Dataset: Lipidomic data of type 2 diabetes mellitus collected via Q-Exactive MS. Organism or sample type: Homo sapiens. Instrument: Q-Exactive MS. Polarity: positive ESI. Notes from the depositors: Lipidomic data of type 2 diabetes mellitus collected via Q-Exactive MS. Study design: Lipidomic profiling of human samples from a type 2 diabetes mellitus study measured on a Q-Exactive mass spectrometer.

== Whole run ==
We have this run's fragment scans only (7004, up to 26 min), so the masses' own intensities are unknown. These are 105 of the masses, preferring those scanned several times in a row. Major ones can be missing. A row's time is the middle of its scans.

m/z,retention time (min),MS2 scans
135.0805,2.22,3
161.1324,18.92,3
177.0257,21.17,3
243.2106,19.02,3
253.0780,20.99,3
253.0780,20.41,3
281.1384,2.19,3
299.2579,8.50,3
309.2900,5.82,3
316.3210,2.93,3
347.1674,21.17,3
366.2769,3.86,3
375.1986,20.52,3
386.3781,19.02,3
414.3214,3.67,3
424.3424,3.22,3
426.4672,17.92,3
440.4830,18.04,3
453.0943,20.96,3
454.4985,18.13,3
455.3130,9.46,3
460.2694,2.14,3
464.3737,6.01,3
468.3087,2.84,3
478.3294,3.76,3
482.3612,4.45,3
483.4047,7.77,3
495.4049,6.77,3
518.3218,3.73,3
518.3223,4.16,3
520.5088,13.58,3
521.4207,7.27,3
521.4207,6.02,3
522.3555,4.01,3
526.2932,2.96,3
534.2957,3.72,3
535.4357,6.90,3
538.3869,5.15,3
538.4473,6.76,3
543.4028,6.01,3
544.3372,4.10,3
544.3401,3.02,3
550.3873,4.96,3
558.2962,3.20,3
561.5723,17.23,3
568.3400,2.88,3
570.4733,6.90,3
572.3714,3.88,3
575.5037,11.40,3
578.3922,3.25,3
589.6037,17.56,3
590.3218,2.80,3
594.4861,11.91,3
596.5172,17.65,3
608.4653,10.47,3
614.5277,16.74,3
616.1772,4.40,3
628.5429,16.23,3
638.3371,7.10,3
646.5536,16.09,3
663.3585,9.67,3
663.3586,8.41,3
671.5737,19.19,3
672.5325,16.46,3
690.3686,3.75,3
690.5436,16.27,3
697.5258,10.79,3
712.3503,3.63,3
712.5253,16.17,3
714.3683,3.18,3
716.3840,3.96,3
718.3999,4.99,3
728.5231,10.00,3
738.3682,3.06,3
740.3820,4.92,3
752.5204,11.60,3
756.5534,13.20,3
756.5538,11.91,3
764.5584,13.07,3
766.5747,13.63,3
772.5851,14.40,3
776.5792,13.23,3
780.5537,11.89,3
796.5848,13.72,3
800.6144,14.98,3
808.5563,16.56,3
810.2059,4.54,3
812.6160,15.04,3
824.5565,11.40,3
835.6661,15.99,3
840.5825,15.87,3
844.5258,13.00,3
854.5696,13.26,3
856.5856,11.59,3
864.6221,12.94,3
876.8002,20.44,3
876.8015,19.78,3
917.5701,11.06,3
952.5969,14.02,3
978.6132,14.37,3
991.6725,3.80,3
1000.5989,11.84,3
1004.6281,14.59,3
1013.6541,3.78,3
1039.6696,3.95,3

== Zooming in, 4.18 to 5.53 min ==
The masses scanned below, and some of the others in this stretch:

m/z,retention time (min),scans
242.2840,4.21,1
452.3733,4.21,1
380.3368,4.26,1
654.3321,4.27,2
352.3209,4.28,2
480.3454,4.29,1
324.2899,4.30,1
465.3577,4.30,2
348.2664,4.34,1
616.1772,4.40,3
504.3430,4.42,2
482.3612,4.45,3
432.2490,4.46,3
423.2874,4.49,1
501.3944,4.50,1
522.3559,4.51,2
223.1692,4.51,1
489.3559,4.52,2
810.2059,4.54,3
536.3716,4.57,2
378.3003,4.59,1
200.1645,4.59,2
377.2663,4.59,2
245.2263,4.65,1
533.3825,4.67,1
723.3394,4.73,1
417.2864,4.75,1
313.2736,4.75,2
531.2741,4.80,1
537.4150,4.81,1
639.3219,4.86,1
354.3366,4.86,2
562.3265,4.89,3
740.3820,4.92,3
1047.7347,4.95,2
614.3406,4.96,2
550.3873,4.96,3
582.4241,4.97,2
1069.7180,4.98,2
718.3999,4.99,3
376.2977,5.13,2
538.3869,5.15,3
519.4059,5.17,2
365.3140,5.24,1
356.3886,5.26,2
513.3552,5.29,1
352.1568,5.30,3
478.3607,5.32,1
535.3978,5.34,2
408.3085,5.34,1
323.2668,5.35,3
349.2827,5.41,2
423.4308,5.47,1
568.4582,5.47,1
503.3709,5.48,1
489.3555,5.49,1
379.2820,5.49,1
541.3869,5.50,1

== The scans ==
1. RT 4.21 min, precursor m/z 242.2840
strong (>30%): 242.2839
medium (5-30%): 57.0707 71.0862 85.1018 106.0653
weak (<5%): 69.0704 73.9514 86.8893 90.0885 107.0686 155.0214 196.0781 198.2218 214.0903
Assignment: The ion is C16H36N+. Confidence 1.00. Likely class: Organonitrogen compounds.
Peak assignments: 242.2839 = C16H36N+ precursor | 198.2218 = C13H28N+ loss of C3H8 | 85.1018 = C6H13+ loss of C10H23N | 71.0862 = C5H11+ loss of C11H25N | 57.0707 = C4H9+ loss of C12H27N

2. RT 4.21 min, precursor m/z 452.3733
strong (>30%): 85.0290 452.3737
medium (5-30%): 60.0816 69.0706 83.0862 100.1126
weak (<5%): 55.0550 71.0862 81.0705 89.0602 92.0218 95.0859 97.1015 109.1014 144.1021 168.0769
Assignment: The ion is C27H50NO4+. Confidence 1.00. Likely class: Fatty Acyls.
Peak assignments: 452.3737 = C27H50NO4+ precursor | 100.1126 = C6H14N+ | 95.0859 = C7H11+ | 85.0290 = C4H5O2+ | 83.0862 = C6H11+ | 81.0705 = C6H9+ | 69.0706 = C5H9+ | 60.0816 = C3H10N+

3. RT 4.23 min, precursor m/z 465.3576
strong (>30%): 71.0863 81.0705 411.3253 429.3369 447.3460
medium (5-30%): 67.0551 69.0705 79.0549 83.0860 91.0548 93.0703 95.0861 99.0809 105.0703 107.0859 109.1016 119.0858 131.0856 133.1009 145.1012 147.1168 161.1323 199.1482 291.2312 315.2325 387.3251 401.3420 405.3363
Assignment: The ion is C28H49O5+. Confidence 0.92.
Peak assignments: 429.3369 = C28H45O3+ loss of 2 H2O | 401.3420 = C27H45O2+ loss of CH2O2 + H2O | 199.1482 = C15H19+ | 161.1323 = C12H17+ | 147.1168 = C11H15+ | 145.1012 = C11H13+ | 133.1009 = C10H13+ | 131.0856 = C10H11+ | 119.0858 = C9H11+ | 109.1016 = C8H13+ | 107.0859 = C8H11+ | 105.0703 = C8H9+ | 99.0809 = C6H11O+ | 95.0861 = C7H11+ | 93.0703 = C7H9+ | 91.0548 = C7H7+ | 83.0860 = C6H11+ | 81.0705 = C6H9+ | 79.0549 = C6H7+ | 71.0863 = C5H11+ | 69.0705 = C5H9+ | 67.0551 = C5H7+

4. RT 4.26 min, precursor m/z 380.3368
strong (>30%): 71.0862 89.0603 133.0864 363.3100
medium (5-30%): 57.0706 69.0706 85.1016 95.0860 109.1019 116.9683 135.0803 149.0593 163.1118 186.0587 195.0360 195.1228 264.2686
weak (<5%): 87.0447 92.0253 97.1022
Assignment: The ion is C20H46NO5+. Confidence 0.99. Likely class: Organooxygen compounds.
Peak assignments: 264.2686 = C18H34N+ | 195.1228 = C8H19O5+ loss of C12H27N | 163.1118 = C11H15O+ | 135.0803 = C9H11O+ | 109.1019 = C8H13+ | 97.1022 = C7H13+ | 95.0860 = C7H11+ | 85.1016 = C6H13+ | 71.0862 = C5H11+ | 69.0706 = C5H9+ | 57.0706 = C4H9+

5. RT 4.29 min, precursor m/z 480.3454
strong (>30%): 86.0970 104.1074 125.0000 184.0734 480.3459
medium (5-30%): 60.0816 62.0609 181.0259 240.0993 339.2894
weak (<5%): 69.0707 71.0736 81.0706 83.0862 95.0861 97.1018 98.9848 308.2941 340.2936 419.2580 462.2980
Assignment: Ion C24H51NO6P+, likely [M+H]+ of C24H50NO6P; structure open. Confidence 0.95. Likely class: Glycerophospholipids.
Peak assignments: 480.3459 = C24H51NO6P+ precursor | 184.0734 = C5H15NO4P+ | 181.0259 = C5H10O5P+ | 125.0000 = C2H6O4P+ | 104.1074 = C5H14NO+ | 86.0970 = C5H12N+ | 83.0862 = C6H11+ | 69.0707 = C5H9+ | 62.0609 = C2H8NO+ | 60.0816 = C3H10N+

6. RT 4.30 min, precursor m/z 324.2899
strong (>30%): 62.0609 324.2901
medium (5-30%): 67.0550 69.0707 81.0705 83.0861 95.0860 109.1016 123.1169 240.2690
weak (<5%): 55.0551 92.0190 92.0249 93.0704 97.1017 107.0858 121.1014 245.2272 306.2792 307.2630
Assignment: [M+H]+ of NAE 18:2, C20H37NO2. Confidence 0.98.
Peak assignments: 324.2901 = C20H38NO2+ precursor | 240.2690 = C16H34N+ loss of C4H4O2 | 123.1169 = C9H15+ | 109.1016 = C8H13+ | 97.1017 = C7H13+ | 95.0860 = C7H11+ | 83.0861 = C6H11+ | 81.0705 = C6H9+ | 69.0707 = C5H9+ | 67.0550 = C5H7+ | 62.0609 = C2H8NO+

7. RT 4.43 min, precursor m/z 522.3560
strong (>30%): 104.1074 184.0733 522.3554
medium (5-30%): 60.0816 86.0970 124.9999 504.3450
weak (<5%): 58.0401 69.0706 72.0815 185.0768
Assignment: lysophosphatidylcholine; LPC 18:1; C26H52NO7P; [M+H]+.
Peak assignments: 522.3554 = C26H53NO7P+ precursor | 504.3450 = C26H51NO6P+ loss of H2O | 184.0733 = C5H15NO4P+ | 124.9999 = C2H6O4P+ | 104.1074 = C5H14NO+ | 86.0970 = C5H12N+ | 60.0816 = C3H10N+

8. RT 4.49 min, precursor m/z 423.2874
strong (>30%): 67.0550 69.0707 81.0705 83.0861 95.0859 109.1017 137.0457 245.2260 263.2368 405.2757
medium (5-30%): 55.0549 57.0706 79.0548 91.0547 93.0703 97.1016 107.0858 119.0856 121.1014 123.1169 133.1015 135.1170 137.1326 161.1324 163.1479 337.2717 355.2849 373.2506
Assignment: Small ions: 137.1326 C10H17+, 135.1170 C10H15+, 133.1015 C10H13+, 123.1169 C9H15+, 121.1014 C9H13+, 119.0856 C9H11+, 109.1017 C8H13+, 107.0858 C8H11+, 97.1016 C7H13+, 95.0859 C7H11+, 93.0703 C7H9+, 91.0547 C7H7+, 83.0861 C6H11+, 81.0705 C6H9+, 79.0548 C6H7+, 67.0550 C5H7+, 55.0549 C4H7+.

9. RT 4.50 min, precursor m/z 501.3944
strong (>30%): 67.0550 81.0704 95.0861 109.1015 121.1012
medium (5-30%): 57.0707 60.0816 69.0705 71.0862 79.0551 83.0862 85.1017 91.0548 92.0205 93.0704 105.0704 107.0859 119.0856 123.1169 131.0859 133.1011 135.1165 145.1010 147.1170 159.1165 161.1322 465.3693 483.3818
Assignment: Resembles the [M+H-H2O]+ spectrum of Panaxatriol (CC1(C)CCCC(C)(C2CCC3(C)C2C(O)CC2C4(C)CCC(O)C(C)(C)C4C(O)CC23C)O1, m/z 459.3833); the precursor differs by +C2H2O. That gives C32H53O4+. The link is tentative.
Peak assignments: 161.1322 = C12H17+ | 159.1165 = C12H15+ | 147.1170 = C11H15+ | 145.1010 = C11H13+ | 135.1165 = C10H15+ | 133.1011 = C10H13+ | 131.0859 = C10H11+ | 123.1169 = C9H15+ | 121.1012 = C9H13+ | 119.0856 = C9H11+ | 109.1015 = C8H13+ | 107.0859 = C8H11+ | 105.0704 = C8H9+ | 95.0861 = C7H11+ | 93.0704 = C7H9+ | 91.0548 = C7H7+ | 83.0862 = C6H11+ | 81.0704 = C6H9+ | 79.0551 = C6H7+ | 69.0705 = C5H9+ | 67.0550 = C5H7+ | 57.0707 = C4H9+

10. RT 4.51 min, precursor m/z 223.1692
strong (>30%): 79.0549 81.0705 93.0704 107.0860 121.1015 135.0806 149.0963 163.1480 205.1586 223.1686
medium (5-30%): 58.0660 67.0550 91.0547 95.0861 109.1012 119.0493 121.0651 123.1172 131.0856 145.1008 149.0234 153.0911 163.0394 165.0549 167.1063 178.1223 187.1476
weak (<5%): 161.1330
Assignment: The ion is C14H23O2+. Confidence 1.00.
Peak assignments: 223.1686 = C14H23O2+ precursor | 205.1586 = C14H21O+ loss of H2O | 167.1063 = C10H15O2+ loss of C4H8 | 163.1480 = C12H19+ loss of C2H4O2 | 161.1330 = C12H17+ loss of C2H6O2 | 153.0911 = C9H13O2+ loss of C5H10 | 149.0963 = C10H13O+ loss of C4H10O | 145.1008 = C11H13+ | 135.0806 = C9H11O+ loss of C5H12O | 123.1172 = C9H15+ loss of C5H8O2 | 121.1015 = C9H13+ loss of C5H10O2 | 121.0651 = C8H9O+ loss of C6H14O | 119.0493 = C8H7O+ | 109.1012 = C8H13+ loss of C6H10O2 | 107.0860 = C8H11+ loss of C6H12O2 | 95.0861 = C7H11+ loss of C7H12O2 | 93.0704 = C7H9+ loss of C7H14O2 | 91.0547 = C7H7+ loss of C7H16O2 | 81.0705 = C6H9+ loss of C8H14O2 | 79.0549 = C6H7+ loss of C8H16O2 | 67.0550 = C5H7+ loss of C9H16O2

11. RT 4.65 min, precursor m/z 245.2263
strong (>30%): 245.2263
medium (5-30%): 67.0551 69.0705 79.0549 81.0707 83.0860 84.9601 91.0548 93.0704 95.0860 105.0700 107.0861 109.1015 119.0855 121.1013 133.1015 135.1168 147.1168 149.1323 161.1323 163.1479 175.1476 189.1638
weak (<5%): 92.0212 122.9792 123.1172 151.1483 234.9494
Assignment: The ion is C18H29+. Confidence 1.00.
Peak assignments: 245.2263 = C18H29+ precursor | 189.1638 = C14H21+ loss of C4H8 | 163.1479 = C12H19+ loss of C6H10 | 161.1323 = C12H17+ loss of C6H12 | 151.1483 = C11H19+ loss of C7H10 | 149.1323 = C11H17+ loss of C7H12 | 147.1168 = C11H15+ loss of C7H14 | 135.1168 = C10H15+ loss of C8H14 | 133.1015 = C10H13+ loss of C8H16 | 123.1172 = C9H15+ loss of C9H14 | 121.1013 = C9H13+ loss of C9H16 | 119.0855 = C9H11+ loss of C9H18 | 109.1015 = C8H13+ loss of C10H16 | 107.0861 = C8H11+ loss of C10H18 | 105.0700 = C8H9+ loss of C10H20 | 95.0860 = C7H11+ loss of C11H18 | 93.0704 = C7H9+ loss of C11H20 | 91.0548 = C7H7+ loss of C11H22 | 83.0860 = C6H11+ loss of C12H18 | 81.0707 = C6H9+ loss of C12H20 | 79.0549 = C6H7+ loss of C12H22 | 69.0705 = C5H9+ loss of C13H20 | 67.0551 = C5H7+ loss of C13H22
Possible structures for C18H30O [M+H-H2O]+ (probability): octadeca-7,9,12,15-tetraen-6-ol, CCC=CCC=CCC=CC=CC(O)CCCCC, p=44% | octadeca-3,6,10,12-tetraen-9-ol, CCC=CCC=CCC(O)C=CC=CCCCCC, p=6% | octadeca-4,6,9,12-tetraen-3-ol, CCCCCC=CCC=CCC=CC=CC(O)CC, p=4% | not listed, p=46%

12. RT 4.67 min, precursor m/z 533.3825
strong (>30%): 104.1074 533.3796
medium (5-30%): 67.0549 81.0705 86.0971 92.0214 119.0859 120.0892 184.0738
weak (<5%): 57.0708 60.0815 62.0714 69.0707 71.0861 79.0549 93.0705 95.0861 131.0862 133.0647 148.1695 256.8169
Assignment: Small ions: 119.0859 C9H11+, 104.1074 C5H14NO+, 95.0861 C7H11+, 93.0705 C7H9+, 86.0971 C5H12N+, 81.0705 C6H9+, 67.0549 C5H7+. Possible markers: 104.1074 (choline).

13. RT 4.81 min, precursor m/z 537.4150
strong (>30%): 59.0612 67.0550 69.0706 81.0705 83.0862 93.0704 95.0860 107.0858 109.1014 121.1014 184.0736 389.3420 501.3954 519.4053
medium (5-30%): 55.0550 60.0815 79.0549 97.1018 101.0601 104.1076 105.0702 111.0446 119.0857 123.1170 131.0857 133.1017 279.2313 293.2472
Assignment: Best formula C32H56O6 as [M+H]+; not identified further.
Peak assignments: 519.4053 = C32H55O5+ loss of H2O | 501.3954 = C32H53O4+ loss of 2 H2O | 389.3420 = C26H45O2+ loss of C6H12O4 | 133.1017 = C10H13+ | 131.0857 = C10H11+ | 123.1170 = C9H15+ | 121.1014 = C9H13+ | 119.0857 = C9H11+ | 111.0446 = C6H7O2+ | 109.1014 = C8H13+ | 107.0858 = C8H11+ | 105.0702 = C8H9+ | 101.0601 = C5H9O2+ | 97.1018 = C7H13+ | 95.0860 = C7H11+ | 93.0704 = C7H9+ | 83.0862 = C6H11+ | 81.0705 = C6H9+ | 79.0549 = C6H7+ | 69.0706 = C5H9+ | 67.0550 = C5H7+ | 55.0550 = C4H7+

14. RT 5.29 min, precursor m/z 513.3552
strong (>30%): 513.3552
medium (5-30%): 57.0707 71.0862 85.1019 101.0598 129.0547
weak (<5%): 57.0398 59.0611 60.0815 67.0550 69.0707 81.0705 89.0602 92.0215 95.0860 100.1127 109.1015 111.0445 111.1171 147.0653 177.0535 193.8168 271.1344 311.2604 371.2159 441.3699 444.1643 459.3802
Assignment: Small ions: 129.0547 C6H9O3+, 111.1171 C8H15+, 111.0445 C6H7O2+, 109.1015 C8H13+, 101.0598 C5H9O2+, 100.1127 C6H14N+, 95.0860 C7H11+, 89.0602 C4H9O2+, 85.1019 C6H13+, 81.0705 C6H9+, 71.0862 C5H11+, 67.0550 C5H7+, 60.0815 C3H10N+, 59.0611 C2H7N2+. Possible markers: 89.0602 (polyethylene glycol unit).

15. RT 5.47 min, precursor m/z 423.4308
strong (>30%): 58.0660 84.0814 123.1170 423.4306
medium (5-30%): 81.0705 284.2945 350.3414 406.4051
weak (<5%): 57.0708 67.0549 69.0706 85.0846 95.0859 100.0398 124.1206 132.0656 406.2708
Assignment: [M+H]+ of C27H54N2O; probably N-(2,2,6,6-tetramethylpiperidin-4-yl)octadecanamide, CCCCCCCCCCCCCCCCCC(=O)NC1CC(C)(C)NC(C)(C)C1 or a near isomer. Confidence 0.77. Likely class: Fatty Acyls.
Peak assignments: 423.4306 = C27H55N2O+ precursor | 406.4051 = C27H52NO+ loss of NH3 | 123.1170 = C9H15+ | 95.0859 = C7H11+ | 84.0814 = C5H10N+ | 81.0705 = C6H9+ | 58.0660 = C3H8N+

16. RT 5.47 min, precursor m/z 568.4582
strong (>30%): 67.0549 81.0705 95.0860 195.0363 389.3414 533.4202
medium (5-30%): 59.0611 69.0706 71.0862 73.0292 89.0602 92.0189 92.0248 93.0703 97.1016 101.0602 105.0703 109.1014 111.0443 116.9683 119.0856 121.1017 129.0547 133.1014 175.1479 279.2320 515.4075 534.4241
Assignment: Small ions: 133.1014 C10H13+, 129.0547 C6H9O3+, 121.1017 C9H13+, 119.0856 C9H11+, 111.0443 C6H7O2+, 109.1014 C8H13+, 105.0703 C8H9+, 101.0602 C5H9O2+, 97.1016 C7H13+, 95.0860 C7H11+, 93.0703 C7H9+, 92.0248 C4H2N3+, 89.0602 C4H9O2+, 81.0705 C6H9+, 71.0862 C5H11+, 69.0706 C5H9+, 67.0549 C5H7+, 59.0611 C2H7N2+.

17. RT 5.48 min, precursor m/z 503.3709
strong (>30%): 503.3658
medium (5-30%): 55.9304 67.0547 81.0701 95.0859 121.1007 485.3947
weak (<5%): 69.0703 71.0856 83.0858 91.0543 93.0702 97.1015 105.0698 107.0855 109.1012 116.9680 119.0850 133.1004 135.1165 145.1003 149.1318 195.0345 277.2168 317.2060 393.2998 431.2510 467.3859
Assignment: Small ions: 109.1012 C8H13+, 107.0855 C8H11+, 105.0698 C8H9+, 97.1015 C7H13+, 95.0859 C7H11+, 93.0702 C7H9+, 91.0543 C7H7+, 83.0858 C6H11+, 81.0701 C6H9+, 71.0856 C5H11+, 69.0703 C5H9+, 67.0547 C5H7+. Possible markers: 91.0543 (benzyl or tropylium).

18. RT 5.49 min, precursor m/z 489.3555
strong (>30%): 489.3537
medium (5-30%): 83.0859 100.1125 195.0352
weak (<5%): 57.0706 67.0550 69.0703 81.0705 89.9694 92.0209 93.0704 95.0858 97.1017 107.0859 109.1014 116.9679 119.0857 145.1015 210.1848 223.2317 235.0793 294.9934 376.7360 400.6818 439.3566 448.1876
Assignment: Small ions: 145.1015 C11H13+, 119.0857 C9H11+, 109.1014 C8H13+, 107.0859 C8H11+, 100.1125 C6H14N+, 97.1017 C7H13+, 95.0858 C7H11+, 93.0704 C7H9+, 83.0859 C6H11+, 81.0705 C6H9+, 69.0703 C5H9+, 57.0706 C4H9+.

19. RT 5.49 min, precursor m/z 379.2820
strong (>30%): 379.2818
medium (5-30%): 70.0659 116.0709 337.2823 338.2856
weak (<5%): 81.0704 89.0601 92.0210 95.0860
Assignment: Small ions: 116.0709 C5H10NO2+, 81.0704 C6H9+, 70.0659 C4H8N+. Possible markers: 70.0659 (proline immonium).

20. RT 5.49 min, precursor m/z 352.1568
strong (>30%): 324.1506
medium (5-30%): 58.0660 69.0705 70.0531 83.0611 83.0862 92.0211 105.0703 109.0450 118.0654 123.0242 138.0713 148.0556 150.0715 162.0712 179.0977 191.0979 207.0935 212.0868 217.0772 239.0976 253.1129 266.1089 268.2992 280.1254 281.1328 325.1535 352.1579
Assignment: Small ions: 118.0654 C8H8N+, 105.0703 C8H9+, 83.0862 C6H11+, 83.0611 C4H7N2+, 69.0705 C5H9+.

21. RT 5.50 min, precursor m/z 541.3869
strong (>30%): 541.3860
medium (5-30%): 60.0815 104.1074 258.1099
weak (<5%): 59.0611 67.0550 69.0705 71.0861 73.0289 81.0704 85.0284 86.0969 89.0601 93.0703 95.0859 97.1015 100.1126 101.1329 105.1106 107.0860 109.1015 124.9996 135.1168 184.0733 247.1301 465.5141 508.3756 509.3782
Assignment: Small ions: 135.1168 C10H15+, 109.1015 C8H13+, 107.0860 C8H11+, 104.1074 C5H14NO+, 101.1329 C7H17+, 100.1126 C6H14N+, 97.1015 C7H13+, 95.0859 C7H11+, 93.0703 C7H9+, 89.0601 C4H9O2+, 86.0969 C5H12N+, 85.0284 C4H5O2+, 81.0704 C6H9+, 73.0289 C3H5O2+, 71.0861 C5H11+, 69.0705 C5H9+, 60.0815 C3H10N+, 59.0611 C2H7N2+. Possible markers: 104.1074 (choline), 89.0601 (polyethylene glycol unit).

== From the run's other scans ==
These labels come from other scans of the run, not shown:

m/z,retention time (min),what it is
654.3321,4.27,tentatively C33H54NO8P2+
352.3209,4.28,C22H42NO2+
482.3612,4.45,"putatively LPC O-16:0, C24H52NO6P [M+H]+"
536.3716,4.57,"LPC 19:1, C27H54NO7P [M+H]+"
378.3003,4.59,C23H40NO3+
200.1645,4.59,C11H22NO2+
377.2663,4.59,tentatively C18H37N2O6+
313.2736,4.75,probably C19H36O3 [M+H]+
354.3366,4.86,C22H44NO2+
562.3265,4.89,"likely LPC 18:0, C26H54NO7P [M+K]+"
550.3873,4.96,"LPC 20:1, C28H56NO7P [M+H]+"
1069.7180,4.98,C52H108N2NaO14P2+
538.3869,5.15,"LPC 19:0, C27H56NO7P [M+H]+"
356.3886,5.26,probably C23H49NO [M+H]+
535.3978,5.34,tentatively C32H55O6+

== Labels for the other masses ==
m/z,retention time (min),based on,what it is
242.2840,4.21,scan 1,C16H36N+
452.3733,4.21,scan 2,C27H50NO4+
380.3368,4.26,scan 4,C20H46NO5+
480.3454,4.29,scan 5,probably C24H50NO6P [M+H]+
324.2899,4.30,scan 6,"NAE 18:2, C20H37NO2 [M+H]+"
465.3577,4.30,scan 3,C28H49O5+
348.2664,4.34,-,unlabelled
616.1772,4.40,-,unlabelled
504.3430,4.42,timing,probably [M+Na]+ of the molecule that gives 482.3612 (putatively LPC O-16:0)
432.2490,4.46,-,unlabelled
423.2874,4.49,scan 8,unlabelled
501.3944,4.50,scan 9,C32H53O4+
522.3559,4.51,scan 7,"LPC 18:1, C26H52NO7P [M+H]+"
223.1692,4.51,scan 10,C14H23O2+
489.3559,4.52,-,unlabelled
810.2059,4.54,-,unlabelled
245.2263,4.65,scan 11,C18H29+
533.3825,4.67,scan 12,unlabelled
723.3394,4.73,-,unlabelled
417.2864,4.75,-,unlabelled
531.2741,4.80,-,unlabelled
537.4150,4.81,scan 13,probably C32H56O6 [M+H]+
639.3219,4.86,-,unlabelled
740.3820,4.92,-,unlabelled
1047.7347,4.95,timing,probably [2M+H]+ of the molecule that gives 562.3265 (likely LPC 18:0)
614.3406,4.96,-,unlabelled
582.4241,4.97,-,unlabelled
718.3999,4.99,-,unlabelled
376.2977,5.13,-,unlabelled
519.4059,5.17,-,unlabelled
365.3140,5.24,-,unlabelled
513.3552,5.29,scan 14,unlabelled
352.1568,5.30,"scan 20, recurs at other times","unlabelled (perhaps background, or a peak's tail)"
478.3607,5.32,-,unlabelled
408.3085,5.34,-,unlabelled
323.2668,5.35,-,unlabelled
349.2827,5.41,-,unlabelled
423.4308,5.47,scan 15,"likely N-(2,2,6,6-tetramethylpiperidin-4-yl)octadecanamide or an isomer, C27H54N2O [M+H]+, usually a lab contaminant"
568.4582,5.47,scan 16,unlabelled
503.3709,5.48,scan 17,unlabelled
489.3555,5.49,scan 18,unlabelled
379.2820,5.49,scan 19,unlabelled
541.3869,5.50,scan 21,unlabelled

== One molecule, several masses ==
- At 4.45 min, 2 masses probably come from one molecule, putatively LPC O-16:0 (C24H52NO6P): 482.3612 [M+H]+ and 504.3430 [M+Na]+.
- At 4.89 min, 2 masses probably come from one molecule, likely LPC 18:0 (C26H54NO7P): 562.3265 [M+K]+ and 1047.7347 [2M+H]+.